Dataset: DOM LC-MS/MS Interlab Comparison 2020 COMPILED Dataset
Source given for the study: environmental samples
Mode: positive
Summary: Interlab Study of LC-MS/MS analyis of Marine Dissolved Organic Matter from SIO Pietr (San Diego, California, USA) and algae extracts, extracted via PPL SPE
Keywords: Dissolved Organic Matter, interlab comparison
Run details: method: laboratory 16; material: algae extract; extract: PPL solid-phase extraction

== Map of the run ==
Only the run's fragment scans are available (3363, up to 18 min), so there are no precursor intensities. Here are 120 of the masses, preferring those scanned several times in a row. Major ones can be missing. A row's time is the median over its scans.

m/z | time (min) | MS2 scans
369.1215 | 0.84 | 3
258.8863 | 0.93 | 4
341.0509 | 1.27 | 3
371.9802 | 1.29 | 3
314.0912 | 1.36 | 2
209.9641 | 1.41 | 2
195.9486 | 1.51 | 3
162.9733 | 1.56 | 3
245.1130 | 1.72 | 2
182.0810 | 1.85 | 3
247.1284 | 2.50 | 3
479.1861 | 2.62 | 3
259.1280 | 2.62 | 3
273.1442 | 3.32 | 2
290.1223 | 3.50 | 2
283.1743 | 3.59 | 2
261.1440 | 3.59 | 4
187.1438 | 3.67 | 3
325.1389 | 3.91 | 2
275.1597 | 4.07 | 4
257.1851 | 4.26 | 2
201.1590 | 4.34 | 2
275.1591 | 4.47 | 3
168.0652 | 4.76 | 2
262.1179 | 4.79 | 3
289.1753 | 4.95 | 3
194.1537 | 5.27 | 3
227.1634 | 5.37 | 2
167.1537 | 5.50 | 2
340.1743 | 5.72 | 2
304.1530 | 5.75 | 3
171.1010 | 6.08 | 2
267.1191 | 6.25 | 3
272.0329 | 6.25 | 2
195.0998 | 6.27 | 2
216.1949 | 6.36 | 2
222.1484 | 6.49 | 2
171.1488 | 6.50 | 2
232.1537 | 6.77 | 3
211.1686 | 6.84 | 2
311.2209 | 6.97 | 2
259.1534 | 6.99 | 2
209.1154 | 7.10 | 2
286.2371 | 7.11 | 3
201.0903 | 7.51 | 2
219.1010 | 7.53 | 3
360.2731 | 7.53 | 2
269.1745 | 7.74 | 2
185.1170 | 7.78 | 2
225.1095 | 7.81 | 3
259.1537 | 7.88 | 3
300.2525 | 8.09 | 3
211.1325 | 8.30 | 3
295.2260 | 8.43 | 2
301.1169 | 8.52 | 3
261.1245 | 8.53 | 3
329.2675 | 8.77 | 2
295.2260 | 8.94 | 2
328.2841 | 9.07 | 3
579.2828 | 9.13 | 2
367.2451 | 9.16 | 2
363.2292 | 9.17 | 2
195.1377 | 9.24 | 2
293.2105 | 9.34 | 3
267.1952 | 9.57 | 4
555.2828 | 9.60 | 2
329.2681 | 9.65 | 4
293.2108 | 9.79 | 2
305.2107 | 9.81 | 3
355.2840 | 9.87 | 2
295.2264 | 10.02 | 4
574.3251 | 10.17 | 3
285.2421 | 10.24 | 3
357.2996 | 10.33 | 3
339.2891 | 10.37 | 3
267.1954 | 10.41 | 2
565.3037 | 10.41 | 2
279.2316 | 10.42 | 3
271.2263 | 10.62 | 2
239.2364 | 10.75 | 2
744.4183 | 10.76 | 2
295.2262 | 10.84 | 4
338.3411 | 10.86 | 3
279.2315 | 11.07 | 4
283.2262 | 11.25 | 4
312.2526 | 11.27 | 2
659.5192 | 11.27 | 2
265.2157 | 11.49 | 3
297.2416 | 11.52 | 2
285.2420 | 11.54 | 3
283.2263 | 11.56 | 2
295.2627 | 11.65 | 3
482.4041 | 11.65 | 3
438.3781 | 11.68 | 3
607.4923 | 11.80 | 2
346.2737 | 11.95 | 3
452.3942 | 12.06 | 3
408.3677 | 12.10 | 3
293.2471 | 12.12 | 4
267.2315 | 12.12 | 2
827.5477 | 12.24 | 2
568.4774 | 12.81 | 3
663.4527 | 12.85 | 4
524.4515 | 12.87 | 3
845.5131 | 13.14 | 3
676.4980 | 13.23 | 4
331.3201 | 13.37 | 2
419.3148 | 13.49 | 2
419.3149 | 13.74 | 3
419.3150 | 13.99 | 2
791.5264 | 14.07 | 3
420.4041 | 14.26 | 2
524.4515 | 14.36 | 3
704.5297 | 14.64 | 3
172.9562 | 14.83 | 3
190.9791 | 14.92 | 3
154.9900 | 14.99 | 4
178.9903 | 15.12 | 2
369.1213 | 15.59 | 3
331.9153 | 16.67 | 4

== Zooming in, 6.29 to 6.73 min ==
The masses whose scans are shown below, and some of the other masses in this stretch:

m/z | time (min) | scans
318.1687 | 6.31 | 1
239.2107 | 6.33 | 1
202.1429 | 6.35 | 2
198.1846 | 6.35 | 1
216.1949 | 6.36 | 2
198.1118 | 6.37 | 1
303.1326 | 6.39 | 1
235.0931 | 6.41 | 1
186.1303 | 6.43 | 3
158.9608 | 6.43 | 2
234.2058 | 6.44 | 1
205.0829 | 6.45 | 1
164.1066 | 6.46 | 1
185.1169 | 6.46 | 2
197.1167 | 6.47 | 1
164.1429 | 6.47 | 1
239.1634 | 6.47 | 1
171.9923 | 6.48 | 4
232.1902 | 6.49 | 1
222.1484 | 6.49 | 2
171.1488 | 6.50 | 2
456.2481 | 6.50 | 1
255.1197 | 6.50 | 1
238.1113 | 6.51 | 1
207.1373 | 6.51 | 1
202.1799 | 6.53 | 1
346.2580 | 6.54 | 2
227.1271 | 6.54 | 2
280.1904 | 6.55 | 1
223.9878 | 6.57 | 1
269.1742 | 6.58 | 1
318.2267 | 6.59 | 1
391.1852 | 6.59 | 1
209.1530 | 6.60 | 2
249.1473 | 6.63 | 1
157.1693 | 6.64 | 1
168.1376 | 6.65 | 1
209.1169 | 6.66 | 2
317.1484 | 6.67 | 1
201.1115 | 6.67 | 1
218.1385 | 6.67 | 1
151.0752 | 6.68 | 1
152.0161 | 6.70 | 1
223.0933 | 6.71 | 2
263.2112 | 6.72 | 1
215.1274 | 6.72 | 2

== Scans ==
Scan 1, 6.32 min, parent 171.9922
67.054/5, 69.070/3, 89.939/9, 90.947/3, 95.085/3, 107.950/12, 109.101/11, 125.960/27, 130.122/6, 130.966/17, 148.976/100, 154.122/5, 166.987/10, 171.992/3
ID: Reads as inorganic or metal-containing ion. (p = 0.80)

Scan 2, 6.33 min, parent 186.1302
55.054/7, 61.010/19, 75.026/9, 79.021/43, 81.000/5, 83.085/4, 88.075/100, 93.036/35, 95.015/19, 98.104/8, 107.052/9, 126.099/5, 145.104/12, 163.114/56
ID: Low-mass fragments fit 55.054 C4H7+.

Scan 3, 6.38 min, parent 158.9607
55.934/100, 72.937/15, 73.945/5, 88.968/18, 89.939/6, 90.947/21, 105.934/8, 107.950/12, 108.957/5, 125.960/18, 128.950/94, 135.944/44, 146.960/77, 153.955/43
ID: Reads as inorganic or metal-containing ion. (p = 0.80)

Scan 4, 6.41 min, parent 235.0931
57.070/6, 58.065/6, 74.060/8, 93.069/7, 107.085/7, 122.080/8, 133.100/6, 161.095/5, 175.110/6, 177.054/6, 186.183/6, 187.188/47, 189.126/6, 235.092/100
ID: The ion is C11H16NaO4+. This ion alone may not settle the call.

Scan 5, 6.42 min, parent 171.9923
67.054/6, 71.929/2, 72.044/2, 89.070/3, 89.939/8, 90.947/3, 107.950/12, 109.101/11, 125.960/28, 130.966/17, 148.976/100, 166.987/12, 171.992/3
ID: Reads as inorganic or metal-containing ion. (p = 0.80)

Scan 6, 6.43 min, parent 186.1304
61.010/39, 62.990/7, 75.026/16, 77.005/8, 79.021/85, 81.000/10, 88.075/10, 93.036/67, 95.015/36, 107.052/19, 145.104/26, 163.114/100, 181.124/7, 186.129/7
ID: Unassigned.

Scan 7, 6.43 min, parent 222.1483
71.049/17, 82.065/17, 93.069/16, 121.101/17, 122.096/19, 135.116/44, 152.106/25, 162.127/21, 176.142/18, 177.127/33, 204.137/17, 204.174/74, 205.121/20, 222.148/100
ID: The ion is C13H20NO2+. (p = 0.95).
Annotated peaks:
  71.049 C4H7O+
  82.065 C5H8N+
  93.069 C7H9+
  121.101 C9H13+
  122.096 C8H12N+
  135.116 C10H15+ loss of C3H5NO2
  152.106 C9H14NO+ loss of C4H6O
  162.127 C11H16N+ loss of C2H4O2
  176.142 C12H18N+ loss of CH2O2
  177.127 C12H17O+ loss of CH3NO
  204.137 C13H18NO+ loss of H2O
  205.121 C13H17O2+ loss of NH3
  222.148 C13H20NO2+ precursor

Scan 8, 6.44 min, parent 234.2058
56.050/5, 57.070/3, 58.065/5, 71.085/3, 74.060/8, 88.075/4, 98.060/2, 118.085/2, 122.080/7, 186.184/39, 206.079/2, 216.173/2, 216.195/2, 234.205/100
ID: The ion is C12H28NO3+. (p = 0.99). Likely class: Organonitrogen compounds.
Annotated peaks:
  56.050 C3H6N+
  57.070 C4H9+
  58.065 C3H8N+
  71.085 C5H11+
  74.060 C3H8NO+
  88.075 C4H10NO+
  98.060 C5H8NO+
  118.085 C5H12NO2+
  122.080 C4H12NO3+
  186.184 C11H24NO+ loss of CH4O2
  216.195 C12H26NO2+ loss of H2O
  234.205 C12H28NO3+ precursor

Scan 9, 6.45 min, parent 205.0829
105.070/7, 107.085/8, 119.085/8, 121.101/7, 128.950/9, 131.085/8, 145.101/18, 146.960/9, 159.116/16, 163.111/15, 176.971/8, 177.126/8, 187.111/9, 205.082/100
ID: Best ion formula, uncertain: C10H14NaO3+.

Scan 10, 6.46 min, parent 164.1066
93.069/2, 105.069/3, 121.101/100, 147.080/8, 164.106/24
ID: The ion is C10H14NO+. (p = 1.00). Likely class: Benzene and substituted derivatives.
Annotated peaks:
  121.101 C9H13+ loss of HNCO
  147.080 C10H11O+ loss of NH3
  164.106 C10H14NO+ precursor

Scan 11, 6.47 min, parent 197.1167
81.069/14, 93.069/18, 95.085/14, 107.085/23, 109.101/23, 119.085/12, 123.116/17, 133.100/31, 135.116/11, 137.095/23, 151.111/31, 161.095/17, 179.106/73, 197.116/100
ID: [M+H]+ of C11H16O3, probably Loliolide, CC1(C)CC(O)CC2(C)OC(=O)C=C12. (p = 0.82). Likely class: Benzofurans.
Annotated peaks:
  81.069 C6H9+
  93.069 C7H9+
  95.085 C7H11+
  107.085 C8H11+ loss of C3H6O3
  109.101 C8H13+ loss of C3H4O3
  119.085 C9H11+ loss of C2H6O3
  123.116 C9H15+ loss of C2H2O3
  133.100 C10H13+ loss of CH2O2 + H2O
  135.116 C10H15+ loss of CH2O3
  137.095 C9H13O+ loss of C2H4O2
  151.111 C10H15O+ loss of CH2O2
  161.095 C11H13O+ loss of 2 H2O
  179.106 C11H15O2+ loss of H2O
  197.116 C11H17O3+ precursor
Ranked candidates for C11H16O3 [M+H]+:
  Loliolide, CC1(C)CC(O)CC2(C)OC(=O)C=C12: 0.82
  something else: 0.18

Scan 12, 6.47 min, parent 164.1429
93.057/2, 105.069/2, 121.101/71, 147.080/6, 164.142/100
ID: The ion is C11H18N+. (p = 1.00).
Annotated peaks:
  121.101 C9H13+ loss of C2H5N
  164.142 C11H18N+ precursor

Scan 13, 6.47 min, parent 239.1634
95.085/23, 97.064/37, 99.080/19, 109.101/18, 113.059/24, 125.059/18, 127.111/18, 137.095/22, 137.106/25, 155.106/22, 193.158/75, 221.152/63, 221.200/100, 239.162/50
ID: The ion is C14H23O3+. (p = 1.00).
Annotated peaks:
  95.085 C7H11+
  97.064 C6H9O+
  99.080 C6H11O+
  109.101 C8H13+
  113.059 C6H9O2+
  125.059 C7H9O2+
  127.111 C8H15O+
  137.095 C9H13O+
  155.106 C9H15O2+ loss of C5H8O
  193.158 C13H21O+ loss of CH2O2
  221.152 C14H21O2+ loss of H2O
  239.162 C14H23O3+ precursor
Ranked candidates for C14H22O3 [M+H]+:
  3,4-Dimethyl-5-pentyl-2-furanpropanoic acid, CCCCCc1oc(CCC(=O)O)c(C)c1C: 0.07
  something else: 0.93

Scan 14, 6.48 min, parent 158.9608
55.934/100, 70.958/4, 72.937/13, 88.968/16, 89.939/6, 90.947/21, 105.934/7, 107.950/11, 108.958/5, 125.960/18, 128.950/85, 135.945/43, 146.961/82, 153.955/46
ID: Reads as inorganic or metal-containing ion. (p = 0.80)

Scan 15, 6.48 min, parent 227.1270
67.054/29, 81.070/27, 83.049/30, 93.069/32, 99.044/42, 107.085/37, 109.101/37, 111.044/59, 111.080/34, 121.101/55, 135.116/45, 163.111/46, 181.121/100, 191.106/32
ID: Neutral losses: 2 H2O to 191.106, CH2O2 to 181.121, CH2O2 + H2O to 163.111, C6H10O4 to 81.070. Low-mass fragments fit 135.116 C10H15+, 121.101 C9H13+, 111.080 C7H11O+, 111.044 C6H7O2+, 109.101 C8H13+, 107.085 C8H11+, 99.044 C5H7O2+, 93.069 C7H9+, 83.049 C5H7O+, 81.070 C6H9+, 67.054 C5H7+.

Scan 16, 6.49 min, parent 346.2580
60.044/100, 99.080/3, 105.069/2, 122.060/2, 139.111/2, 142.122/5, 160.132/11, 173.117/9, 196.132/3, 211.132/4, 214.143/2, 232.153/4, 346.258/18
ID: The ion is C18H36NO5+. A better scan would help confirm this. (p = 0.91).
Annotated peaks:
  160.132 C8H18NO2+
  173.117 C9H17O3+
  346.258 C18H36NO5+ precursor

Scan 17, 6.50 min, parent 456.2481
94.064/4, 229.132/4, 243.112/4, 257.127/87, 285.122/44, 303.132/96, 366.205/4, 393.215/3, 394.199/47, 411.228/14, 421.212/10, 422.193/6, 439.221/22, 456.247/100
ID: The ion is C25H34N3O5+. (p = 0.99).
Annotated peaks:
  94.064 C6H8N+
  243.112 C14H15N2O2+
  257.127 C15H17N2O2+
  285.122 C16H17N2O3+
  303.132 C16H19N2O4+
  394.199 C24H28NO4+ loss of CH6N2O
  411.228 C24H31N2O4+ loss of CH3NO
  421.212 C25H29N2O4+ loss of H2O + NH3
  439.221 C25H31N2O5+ loss of NH3
  456.247 C25H34N3O5+ precursor

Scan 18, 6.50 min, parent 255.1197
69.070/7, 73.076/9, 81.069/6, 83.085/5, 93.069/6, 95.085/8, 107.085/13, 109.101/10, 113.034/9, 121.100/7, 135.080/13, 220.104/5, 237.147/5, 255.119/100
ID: C11H20NaO5+; most likely C11H20O5 as [M+Na]+. No structure assigned. This ion alone may not settle the call. (p = 0.79).
Annotated peaks:
  69.070 C5H9+
  81.069 C6H9+
  83.085 C6H11+
  93.069 C7H9+
  95.085 C7H11+
  107.085 C8H11+
  109.101 C8H13+
  121.100 C9H13+
  135.080 C9H11O+
  255.119 C11H20NaO5+ precursor

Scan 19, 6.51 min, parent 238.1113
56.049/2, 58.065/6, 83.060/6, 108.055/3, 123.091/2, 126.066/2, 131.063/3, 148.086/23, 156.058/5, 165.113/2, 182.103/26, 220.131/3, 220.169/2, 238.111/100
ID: The ion is C10H16N5S+. (p = 0.93). Likely class: Triazines.
Annotated peaks:
  56.049 C3H6N+
  58.065 C3H8N+
  83.060 C4H7N2+
  108.055 C5H6N3+
  123.091 C7H11N2+
  131.063 C5H11N2S+
  148.086 C8H10N3+ loss of C2H6N2S
  156.058 C6H10N3S+ loss of C4H6N2
  165.113 C8H13N4+ loss of C2H3NS
  238.111 C10H16N5S+ precursor

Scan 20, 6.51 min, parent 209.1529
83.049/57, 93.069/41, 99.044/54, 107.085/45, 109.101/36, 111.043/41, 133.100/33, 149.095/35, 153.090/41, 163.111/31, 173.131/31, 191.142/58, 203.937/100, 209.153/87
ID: The ion is C13H21O2+. (p = 1.00).
Annotated peaks:
  83.049 C5H7O+
  93.069 C7H9+
  99.044 C5H7O2+
  107.085 C8H11+
  109.101 C8H13+
  111.043 C6H7O2+ loss of C7H14
  133.100 C10H13+ loss of C3H8O2
  149.095 C10H13O+ loss of C3H8O
  153.090 C9H13O2+ loss of C4H8
  163.111 C11H15O+ loss of C2H6O
  173.131 C13H17+ loss of 2 H2O
  191.142 C13H19O+ loss of H2O
  209.153 C13H21O2+ precursor

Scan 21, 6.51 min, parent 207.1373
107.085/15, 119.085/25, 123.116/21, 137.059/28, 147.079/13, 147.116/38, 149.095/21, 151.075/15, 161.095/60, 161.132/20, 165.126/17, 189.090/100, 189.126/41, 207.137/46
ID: The ion is C13H19O2+. (p = 1.00).
Annotated peaks:
  107.085 C8H11+
  119.085 C9H11+ loss of C4H8O2
  123.116 C9H15+ loss of C4H4O2
  137.059 C8H9O2+ loss of C5H10
  147.079 C10H11O+ loss of C3H8O
  147.116 C11H15+ loss of C2H4O2
  149.095 C10H13O+ loss of C3H6O
  151.075 C9H11O2+ loss of C4H8
  161.095 C11H13O+ loss of C2H6O
  161.132 C12H17+ loss of CH2O2
  165.126 C11H17O+ loss of C2H2O
  189.126 C13H17O+ loss of H2O
  207.137 C13H19O2+ precursor

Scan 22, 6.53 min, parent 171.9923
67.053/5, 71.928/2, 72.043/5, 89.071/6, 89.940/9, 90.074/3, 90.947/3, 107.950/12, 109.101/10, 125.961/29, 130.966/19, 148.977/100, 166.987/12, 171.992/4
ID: Reads as inorganic or metal-containing ion. (p = 0.80)

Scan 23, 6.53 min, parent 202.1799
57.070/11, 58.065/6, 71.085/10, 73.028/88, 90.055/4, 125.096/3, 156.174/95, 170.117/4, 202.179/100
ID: C11H24NO2+; most likely C11H23NO2 as [M+H]+. No structure assigned. (p = 0.99). Likely class: Carboxylic acids and derivatives.
Annotated peaks:
  57.070 C4H9+
  58.065 C3H8N+
  71.085 C5H11+
  73.028 C3H5O2+
  90.055 C3H8NO2+
  156.174 C10H22N+ loss of CH2O2
  202.179 C11H24NO2+ precursor
Ranked candidates for C11H23NO2 [M+H]+:
  2-(octylamino)ethyl formate, CCCCCCCCNCCOC=O: 0.23
  something else: 0.77

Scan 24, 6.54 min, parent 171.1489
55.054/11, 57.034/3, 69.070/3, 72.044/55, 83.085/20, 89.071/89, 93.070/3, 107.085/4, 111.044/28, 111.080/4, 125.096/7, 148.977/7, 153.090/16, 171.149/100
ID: Tentatively 3-Cyclohexyl-1,1-dimethylurea, CN(C)C(=O)NC1CCCCC1 or a related isomer (C9H18N2O, [M+H]+). (p = 0.54).
Annotated peaks:
  55.054 C4H7+
  72.044 C3H6NO+ loss of C6H13N
  83.085 C6H11+ loss of C3H8N2O
  89.071 C3H9N2O+ loss of C6H10
  107.085 C8H11+
  111.080 C7H11O+ loss of C2H8N2
  125.096 C8H13O+ loss of CH6N2
  171.149 C9H19N2O+ precursor
Ranked candidates for C9H18N2O [M+H]+:
  3-Cyclohexyl-1,1-dimethylurea, CN(C)C(=O)NC1CCCCC1: 0.31
  something else: 0.69

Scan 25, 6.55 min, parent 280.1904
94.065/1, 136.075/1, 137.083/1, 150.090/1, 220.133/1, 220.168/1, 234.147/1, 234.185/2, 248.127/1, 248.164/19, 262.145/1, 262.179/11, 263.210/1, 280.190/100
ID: C16H26NO3+; most likely C16H25NO3 as [M+H]+. No structure assigned. (p = 0.90).
Annotated peaks:
  220.168 C14H22NO+ loss of C2H4O2
  234.185 C15H24NO+ loss of CH2O2
  248.164 C15H22NO2+ loss of CH4O
  262.179 C16H24NO2+ loss of H2O
  280.190 C16H26NO3+ precursor

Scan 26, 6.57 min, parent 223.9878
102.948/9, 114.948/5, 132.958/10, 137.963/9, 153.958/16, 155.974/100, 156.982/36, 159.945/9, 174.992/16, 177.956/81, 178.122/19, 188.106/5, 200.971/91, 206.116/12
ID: Reads as inorganic or metal-containing ion. (p = 0.80)

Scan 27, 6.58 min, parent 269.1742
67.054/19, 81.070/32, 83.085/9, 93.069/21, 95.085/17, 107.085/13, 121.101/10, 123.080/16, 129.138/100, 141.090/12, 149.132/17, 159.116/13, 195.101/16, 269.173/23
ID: The ion is C15H25O4+. (p = 1.00).
Annotated peaks:
  67.054 C5H7+
  81.070 C6H9+
  83.085 C6H11+
  93.069 C7H9+
  95.085 C7H11+
  107.085 C8H11+
  121.101 C9H13+
  123.080 C8H11O+
  141.090 C8H13O2+
  149.132 C11H17+
  159.116 C12H15+
  195.101 C11H15O3+ loss of C4H10O
  269.173 C15H25O4+ precursor

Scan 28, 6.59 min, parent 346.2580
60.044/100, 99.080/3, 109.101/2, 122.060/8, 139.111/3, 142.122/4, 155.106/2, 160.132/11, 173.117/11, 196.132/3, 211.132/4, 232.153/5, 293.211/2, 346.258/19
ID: Best ion formula, uncertain: C18H36NO5+. A better scan would help confirm this. (p = 0.75).
Annotated peaks:
  160.132 C8H18NO2+
  173.117 C9H17O3+
  232.153 C11H22NO4+
  346.258 C18H36NO5+ precursor

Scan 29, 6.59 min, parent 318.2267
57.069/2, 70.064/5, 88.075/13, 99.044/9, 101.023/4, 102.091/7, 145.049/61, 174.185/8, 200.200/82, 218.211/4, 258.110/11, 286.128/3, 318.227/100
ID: Best ion formula, uncertain: C16H32NO5+. (p = 0.69).
Annotated peaks:
  70.064 C4H8N+
  88.075 C4H10NO+
  99.044 C5H7O2+
  101.023 C4H5O3+
  102.091 C5H12NO+
  145.049 C6H9O4+
  174.185 C10H24NO+
  200.200 C12H26NO+
  218.211 C12H28NO2+
  318.227 C16H32NO5+ precursor
Ranked candidates for C16H31NO5 [M+H]+:
  CCCCCCCCN(CCO)CCOC(=O)CCC(=O)O (in silico): 0.16
  something else: 0.84

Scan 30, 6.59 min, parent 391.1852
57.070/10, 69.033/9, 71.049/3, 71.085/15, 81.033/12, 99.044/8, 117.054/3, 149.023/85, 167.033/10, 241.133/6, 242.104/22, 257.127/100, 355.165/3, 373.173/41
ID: Low-mass fragments fit 99.044 C5H7O2+, 81.033 C5H5O+, 71.085 C5H11+, 69.033 C4H5O+, 57.070 C4H9+.

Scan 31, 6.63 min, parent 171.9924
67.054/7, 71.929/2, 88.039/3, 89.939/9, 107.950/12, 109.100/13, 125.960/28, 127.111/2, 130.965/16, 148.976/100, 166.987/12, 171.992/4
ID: Reads as inorganic or metal-containing ion. (p = 0.80)

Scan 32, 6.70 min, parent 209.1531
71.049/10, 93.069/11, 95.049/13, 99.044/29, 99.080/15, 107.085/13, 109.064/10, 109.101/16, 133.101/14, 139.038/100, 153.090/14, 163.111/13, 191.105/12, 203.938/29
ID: C13H21O2+; most likely C13H20O2 as [M+H]+. No structure assigned. (p = 0.79).
Annotated peaks:
  71.049 C4H7O+
  93.069 C7H9+
  95.049 C6H7O+
  99.044 C5H7O2+
  99.080 C6H11O+
  107.085 C8H11+
  109.064 C7H9O+
  109.101 C8H13+
  133.101 C10H13+ loss of C3H8O2
  153.090 C9H13O2+ loss of C4H8
  163.111 C11H15O+ loss of C2H6O
Ranked candidates for C13H20O2 [M+H]+:
  CC(=O)C=CC12OC1(C)CCCC2(C)C: 0.14
  something else: 0.86

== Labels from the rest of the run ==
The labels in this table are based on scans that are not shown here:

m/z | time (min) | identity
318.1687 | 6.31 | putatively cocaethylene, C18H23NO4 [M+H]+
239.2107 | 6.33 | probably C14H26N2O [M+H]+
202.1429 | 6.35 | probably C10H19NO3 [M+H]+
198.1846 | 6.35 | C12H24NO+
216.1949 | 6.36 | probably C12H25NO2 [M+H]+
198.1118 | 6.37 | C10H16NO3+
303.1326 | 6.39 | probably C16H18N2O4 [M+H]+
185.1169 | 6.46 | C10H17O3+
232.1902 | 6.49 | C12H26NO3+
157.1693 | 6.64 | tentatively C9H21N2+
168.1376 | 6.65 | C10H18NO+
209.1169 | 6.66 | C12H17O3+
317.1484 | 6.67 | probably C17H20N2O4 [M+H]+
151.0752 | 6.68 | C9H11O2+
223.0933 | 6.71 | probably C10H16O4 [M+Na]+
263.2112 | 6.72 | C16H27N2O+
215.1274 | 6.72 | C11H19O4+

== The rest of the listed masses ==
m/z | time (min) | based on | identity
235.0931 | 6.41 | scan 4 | probably C11H16NaO4+
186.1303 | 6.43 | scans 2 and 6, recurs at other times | no label (perhaps background, or a peak's tail)
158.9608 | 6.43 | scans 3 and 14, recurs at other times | probably an inorganic or metal-containing ion (perhaps background, or a peak's tail)
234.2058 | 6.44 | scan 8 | C12H28NO3+
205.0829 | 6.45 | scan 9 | tentatively C10H14NaO3+
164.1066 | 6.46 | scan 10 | C10H14NO+
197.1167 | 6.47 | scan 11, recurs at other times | likely Loliolide, C11H16O3 [M+H]+ (perhaps background, or a peak's tail)
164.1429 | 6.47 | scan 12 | C11H18N+
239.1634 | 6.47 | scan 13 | C14H23O3+
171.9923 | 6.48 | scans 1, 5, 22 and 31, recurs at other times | probably an inorganic or metal-containing ion (perhaps background, or a peak's tail)
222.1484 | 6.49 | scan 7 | C13H20NO2+
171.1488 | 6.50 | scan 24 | tentatively 3-Cyclohexyl-1,1-dimethylurea or an isomer, C9H18N2O [M+H]+
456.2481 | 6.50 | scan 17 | C25H34N3O5+
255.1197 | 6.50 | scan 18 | probably C11H20O5 [M+Na]+
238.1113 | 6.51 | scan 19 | C10H16N5S+
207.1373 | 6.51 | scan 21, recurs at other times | C13H19O2+ (perhaps background, or a peak's tail)
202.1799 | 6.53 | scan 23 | probably C11H23NO2 [M+H]+
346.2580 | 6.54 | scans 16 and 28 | probably C18H36NO5+
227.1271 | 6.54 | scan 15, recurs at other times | no label (perhaps background, or a peak's tail)
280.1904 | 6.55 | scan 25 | probably C16H25NO3 [M+H]+
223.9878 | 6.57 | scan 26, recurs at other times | probably an inorganic or metal-containing ion (perhaps background, or a peak's tail)
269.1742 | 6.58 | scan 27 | C15H25O4+
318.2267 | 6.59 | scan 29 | tentatively C16H32NO5+
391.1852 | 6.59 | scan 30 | no label
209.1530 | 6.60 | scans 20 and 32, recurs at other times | probably C13H20O2 [M+H]+ (perhaps background, or a peak's tail)
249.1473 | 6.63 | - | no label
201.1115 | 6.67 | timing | probably [M+H]+ of the molecule that gives 223.0933 (C10H16O4)
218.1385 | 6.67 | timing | probably [M+NH4]+ of the molecule that gives 223.0933 (C10H16O4)
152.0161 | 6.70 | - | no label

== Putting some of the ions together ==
- At 6.71 min, 3 masses probably come from one molecule, C10H16O4: 223.0933 [M+Na]+, 201.1115 [M+H]+ and 218.1385 [M+NH4]+.